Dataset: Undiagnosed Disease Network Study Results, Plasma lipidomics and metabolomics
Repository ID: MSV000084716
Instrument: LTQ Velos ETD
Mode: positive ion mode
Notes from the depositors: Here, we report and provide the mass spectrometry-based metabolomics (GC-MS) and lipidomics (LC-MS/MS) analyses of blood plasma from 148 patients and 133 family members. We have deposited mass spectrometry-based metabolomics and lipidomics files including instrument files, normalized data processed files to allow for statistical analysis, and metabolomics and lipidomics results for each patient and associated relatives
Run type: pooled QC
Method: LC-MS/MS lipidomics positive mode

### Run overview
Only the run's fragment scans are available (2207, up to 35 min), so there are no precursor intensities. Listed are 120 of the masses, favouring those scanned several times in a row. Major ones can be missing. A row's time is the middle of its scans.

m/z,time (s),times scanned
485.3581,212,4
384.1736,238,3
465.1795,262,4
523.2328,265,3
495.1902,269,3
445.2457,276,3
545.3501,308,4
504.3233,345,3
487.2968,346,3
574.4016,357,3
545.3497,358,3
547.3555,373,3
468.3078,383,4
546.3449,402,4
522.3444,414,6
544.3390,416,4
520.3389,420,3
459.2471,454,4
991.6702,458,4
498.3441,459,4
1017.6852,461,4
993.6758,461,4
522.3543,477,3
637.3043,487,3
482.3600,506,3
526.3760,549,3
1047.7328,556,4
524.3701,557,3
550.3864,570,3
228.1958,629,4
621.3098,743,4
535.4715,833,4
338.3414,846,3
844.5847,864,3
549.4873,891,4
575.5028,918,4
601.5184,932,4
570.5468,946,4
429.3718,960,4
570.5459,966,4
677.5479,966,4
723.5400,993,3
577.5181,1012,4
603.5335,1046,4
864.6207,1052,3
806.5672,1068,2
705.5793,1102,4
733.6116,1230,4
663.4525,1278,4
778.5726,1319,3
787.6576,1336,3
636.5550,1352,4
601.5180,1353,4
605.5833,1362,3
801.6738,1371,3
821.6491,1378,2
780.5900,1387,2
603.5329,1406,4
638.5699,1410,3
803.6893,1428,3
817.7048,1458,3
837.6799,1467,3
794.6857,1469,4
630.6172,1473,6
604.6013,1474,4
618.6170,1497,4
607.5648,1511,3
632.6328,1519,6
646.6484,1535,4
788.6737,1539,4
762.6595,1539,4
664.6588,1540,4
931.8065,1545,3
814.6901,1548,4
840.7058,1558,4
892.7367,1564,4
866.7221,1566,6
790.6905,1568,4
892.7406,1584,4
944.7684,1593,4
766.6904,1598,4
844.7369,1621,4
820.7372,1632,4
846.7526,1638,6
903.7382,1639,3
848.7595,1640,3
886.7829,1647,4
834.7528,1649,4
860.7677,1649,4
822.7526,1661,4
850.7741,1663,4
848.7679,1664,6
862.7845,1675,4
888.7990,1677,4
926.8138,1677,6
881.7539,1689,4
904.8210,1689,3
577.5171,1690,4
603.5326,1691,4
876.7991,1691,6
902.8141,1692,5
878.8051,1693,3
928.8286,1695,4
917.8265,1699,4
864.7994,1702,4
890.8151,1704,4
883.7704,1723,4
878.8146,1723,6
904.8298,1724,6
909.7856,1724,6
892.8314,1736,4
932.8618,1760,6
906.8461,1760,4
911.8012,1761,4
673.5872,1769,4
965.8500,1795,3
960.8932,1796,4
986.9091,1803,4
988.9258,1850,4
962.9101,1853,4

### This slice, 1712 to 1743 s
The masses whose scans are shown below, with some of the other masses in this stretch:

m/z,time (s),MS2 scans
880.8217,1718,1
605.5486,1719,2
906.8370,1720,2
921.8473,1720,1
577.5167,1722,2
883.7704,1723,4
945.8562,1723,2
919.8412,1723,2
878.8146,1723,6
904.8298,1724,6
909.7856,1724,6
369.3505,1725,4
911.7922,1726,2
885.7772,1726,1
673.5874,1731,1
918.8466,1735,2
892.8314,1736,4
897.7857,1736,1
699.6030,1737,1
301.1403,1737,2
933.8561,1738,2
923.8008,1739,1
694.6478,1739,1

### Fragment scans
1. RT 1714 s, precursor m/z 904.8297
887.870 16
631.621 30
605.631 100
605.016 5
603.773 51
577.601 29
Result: Best ion formula, uncertain: C57H110NO6+.

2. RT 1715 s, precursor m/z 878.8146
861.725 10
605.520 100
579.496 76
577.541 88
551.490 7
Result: Best ion formula, uncertain: C55H108NO6+. Confidence 0.61.

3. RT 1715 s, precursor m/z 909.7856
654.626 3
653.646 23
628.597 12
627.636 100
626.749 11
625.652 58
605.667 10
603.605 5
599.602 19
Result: Ion formula C57H106NaO6+; adduct and structure open. A better scan would help confirm this.

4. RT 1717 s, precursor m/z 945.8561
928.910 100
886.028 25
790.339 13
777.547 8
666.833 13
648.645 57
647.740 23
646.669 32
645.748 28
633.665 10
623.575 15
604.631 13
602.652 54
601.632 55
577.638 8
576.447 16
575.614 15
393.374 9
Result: Best ion formula, uncertain: C59H113N2O6+. This ion alone may not settle the call.

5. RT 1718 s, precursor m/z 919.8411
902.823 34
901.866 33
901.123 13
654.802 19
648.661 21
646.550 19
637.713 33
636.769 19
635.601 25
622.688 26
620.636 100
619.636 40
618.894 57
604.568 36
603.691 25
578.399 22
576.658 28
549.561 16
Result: Best ion formula, uncertain: C57H111N2O6+. This ion alone may not settle the call.

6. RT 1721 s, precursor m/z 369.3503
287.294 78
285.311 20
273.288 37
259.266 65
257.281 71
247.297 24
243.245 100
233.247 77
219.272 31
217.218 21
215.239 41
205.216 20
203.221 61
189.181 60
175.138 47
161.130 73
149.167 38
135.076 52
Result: Best ion formula, uncertain: C27H45+. A better scan would help confirm this. Some main peaks are unassigned, so the spectrum may be mixed.

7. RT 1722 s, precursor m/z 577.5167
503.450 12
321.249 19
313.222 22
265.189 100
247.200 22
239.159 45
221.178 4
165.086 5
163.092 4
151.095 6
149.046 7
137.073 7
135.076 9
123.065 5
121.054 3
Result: Ion formula C37H69O4+; adduct and structure open. A better scan would help confirm this.

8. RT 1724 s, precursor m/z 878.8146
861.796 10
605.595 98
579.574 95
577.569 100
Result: Best ion formula, uncertain: C55H108NO6+. A better scan would help confirm this.

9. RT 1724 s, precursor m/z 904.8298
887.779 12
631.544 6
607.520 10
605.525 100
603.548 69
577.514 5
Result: Best ion formula, uncertain: C57H110NO6+. A better scan would help confirm this. Some main peaks are unassigned, so the spectrum may be mixed.

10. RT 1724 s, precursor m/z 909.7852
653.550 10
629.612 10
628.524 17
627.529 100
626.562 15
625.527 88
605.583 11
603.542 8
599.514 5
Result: Ion formula C57H106NaO6+; adduct and structure open. A better scan would help confirm this.

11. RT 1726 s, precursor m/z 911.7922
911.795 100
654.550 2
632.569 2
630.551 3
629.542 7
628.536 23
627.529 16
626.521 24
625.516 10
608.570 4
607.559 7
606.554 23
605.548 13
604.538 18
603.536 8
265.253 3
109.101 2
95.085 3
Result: Ion formula C57H106NaO6+; adduct and structure open. What was isolated is the M+2 isotope of that ion.

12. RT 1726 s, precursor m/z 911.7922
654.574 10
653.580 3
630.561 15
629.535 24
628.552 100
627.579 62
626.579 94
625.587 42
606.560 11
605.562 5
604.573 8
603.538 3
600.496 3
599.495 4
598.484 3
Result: Best ion formula, uncertain: C57H106NaO6+. What was isolated is the M+2 isotope of that ion.

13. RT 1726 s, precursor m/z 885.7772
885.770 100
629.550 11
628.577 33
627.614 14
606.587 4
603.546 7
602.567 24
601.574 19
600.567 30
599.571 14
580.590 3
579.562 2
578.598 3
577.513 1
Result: Best ion formula, uncertain: C55H104NaO6+.

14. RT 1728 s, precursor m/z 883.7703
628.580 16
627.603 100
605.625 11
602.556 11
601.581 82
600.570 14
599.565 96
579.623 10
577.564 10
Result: Ion formula C55H104NaO6+; adduct and structure open. A better scan would help confirm this.

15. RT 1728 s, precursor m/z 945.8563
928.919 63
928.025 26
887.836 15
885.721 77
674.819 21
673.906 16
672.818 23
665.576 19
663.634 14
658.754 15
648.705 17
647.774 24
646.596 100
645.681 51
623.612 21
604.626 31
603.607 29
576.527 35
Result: Best ion formula, uncertain: C59H113N2O6+. This ion alone may not settle the call.

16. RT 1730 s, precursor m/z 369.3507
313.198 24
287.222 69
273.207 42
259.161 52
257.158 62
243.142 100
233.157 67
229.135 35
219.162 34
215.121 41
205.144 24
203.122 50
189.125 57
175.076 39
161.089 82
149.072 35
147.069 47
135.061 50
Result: Ion formula C27H45+; adduct and structure open. A better scan would help confirm this. Some main peaks are unassigned, so the spectrum may be mixed.

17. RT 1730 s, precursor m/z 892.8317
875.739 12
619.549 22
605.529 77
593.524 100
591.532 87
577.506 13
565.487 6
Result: Ion formula C56H110NO6+; adduct and structure open. A better scan would help confirm this. Some main peaks are unassigned, so the spectrum may be mixed.

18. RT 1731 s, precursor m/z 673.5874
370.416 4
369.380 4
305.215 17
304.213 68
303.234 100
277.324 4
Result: Best ion formula, uncertain: C47H77O2+. A better scan would help confirm this.

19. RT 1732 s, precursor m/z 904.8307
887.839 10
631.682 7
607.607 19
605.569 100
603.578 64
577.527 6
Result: Best ion formula, uncertain: C57H110NO6+.

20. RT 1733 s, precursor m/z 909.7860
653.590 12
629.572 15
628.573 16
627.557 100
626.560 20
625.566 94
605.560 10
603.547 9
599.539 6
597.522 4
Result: Likely formula C57H106O6 ([M+Na]+, ion C57H106NaO6+). A better scan would help confirm this. Confidence 0.89.

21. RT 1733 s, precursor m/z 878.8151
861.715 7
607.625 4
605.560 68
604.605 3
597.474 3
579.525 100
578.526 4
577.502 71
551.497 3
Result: Ion formula C55H108NO6+; adduct and structure open.

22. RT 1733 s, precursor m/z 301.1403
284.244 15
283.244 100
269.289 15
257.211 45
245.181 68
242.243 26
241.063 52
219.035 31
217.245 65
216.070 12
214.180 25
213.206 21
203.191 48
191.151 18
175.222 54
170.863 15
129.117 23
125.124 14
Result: Ion formula C16H22NaO4+; adduct and structure open. A better scan would help confirm this.

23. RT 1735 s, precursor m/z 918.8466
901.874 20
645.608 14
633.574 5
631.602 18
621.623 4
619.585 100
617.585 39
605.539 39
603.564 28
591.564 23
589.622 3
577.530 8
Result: Ion formula C58H112NO6+; adduct and structure open.

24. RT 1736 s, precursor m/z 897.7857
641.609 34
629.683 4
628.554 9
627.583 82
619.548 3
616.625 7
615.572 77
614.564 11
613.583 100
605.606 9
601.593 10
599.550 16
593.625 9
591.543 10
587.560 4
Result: Best ion formula, uncertain: C56H106NaO6+. A better scan would help confirm this.

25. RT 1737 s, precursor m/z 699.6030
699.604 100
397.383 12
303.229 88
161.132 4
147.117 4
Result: [M+Na]+ of C47H80O2; probably SE 29:1/18:2, CCCCCC=CCC=CCCCCCCCC(=O)OC1CCC2(C)C(=CCC3C2CCC2(C)C(C(C)CCC(CC)C(C)C)CCC32)C1 or a near isomer. Confidence 0.80. Likely class: Steroids and steroid derivatives.

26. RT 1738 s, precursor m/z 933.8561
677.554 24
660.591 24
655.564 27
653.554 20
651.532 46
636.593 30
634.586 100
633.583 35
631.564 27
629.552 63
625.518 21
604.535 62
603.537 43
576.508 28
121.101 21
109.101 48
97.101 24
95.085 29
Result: Best ion formula, uncertain: C58H113N2O6+. A better scan would help confirm this.

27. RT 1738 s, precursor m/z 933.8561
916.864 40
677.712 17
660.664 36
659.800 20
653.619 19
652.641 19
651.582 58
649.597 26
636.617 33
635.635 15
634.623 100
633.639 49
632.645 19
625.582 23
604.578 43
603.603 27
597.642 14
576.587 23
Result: Best ion formula, uncertain: C58H113N2O6+. A better scan would help confirm this.

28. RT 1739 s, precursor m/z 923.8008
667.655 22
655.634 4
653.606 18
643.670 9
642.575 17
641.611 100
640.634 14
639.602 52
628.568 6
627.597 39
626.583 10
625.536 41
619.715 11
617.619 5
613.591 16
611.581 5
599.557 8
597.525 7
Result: Ion formula C58H108NaO6+; adduct and structure open. This ion alone may not settle the call.

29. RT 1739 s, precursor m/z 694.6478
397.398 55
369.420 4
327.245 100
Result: Comes out with scan 25, and together they fit one molecule, C47H80O2, as [M+Na]+ there and [M+NH4]+ here. That would make the ion C47H84NO2+.

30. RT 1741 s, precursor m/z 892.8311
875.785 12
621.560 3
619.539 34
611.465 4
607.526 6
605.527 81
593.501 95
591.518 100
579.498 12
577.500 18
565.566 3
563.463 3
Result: Ion formula C56H110NO6+; adduct and structure open. A better scan would help confirm this.

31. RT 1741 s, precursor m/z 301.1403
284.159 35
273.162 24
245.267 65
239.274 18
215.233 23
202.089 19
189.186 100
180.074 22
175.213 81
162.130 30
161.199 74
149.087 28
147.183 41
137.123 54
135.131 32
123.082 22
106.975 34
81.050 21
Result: Best ion formula, uncertain: C16H22NaO4+. A better scan would help confirm this.

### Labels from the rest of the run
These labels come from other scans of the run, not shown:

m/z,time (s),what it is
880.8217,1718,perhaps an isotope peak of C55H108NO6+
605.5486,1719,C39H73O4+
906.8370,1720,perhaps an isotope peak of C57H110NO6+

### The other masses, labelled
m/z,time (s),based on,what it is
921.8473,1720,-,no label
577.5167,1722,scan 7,probably C37H69O4+
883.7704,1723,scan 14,probably C55H104NaO6+
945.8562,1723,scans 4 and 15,tentatively C59H113N2O6+
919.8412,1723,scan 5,tentatively C57H111N2O6+
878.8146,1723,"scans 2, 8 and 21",tentatively C55H108NO6+
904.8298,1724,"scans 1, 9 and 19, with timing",probably [M+NH4]+ of the molecule that gives 909.7856 (C57H106O6)
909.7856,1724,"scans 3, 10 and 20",probably C57H106O6 [M+Na]+
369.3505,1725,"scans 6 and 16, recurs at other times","tentatively C27H45+ (the spectrum may be mixed) (perhaps background, or a peak's tail)"
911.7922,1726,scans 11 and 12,perhaps an isotope peak of C57H106NaO6+
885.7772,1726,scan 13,perhaps an isotope peak of C55H104NaO6+
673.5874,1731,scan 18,tentatively C47H77O2+
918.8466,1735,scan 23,probably C58H112NO6+
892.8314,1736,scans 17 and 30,probably C56H110NO6+ (the spectrum may be mixed)
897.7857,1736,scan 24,tentatively C56H106NaO6+
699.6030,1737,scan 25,"likely SE 29:1/18:2 or an isomer, C47H80O2 [M+Na]+"
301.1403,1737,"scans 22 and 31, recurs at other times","probably C16H22NaO4+ (perhaps background, or a peak's tail)"
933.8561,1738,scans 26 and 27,tentatively C58H113N2O6+
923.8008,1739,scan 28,probably C58H108NaO6+
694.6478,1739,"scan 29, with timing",probably [M+NH4]+ of the molecule that gives 699.6030 (likely SE 29:1/18:2 or an isomer)

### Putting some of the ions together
- At 1724 s, 2 masses probably come from one molecule, C57H106O6: 909.7856 [M+Na]+ and 904.8298 [M+NH4]+.
- At 1737 s, 2 masses probably come from one molecule, likely SE 29:1/18:2 or an isomer (C47H80O2): 699.6030 [M+Na]+ and 694.6478 [M+NH4]+.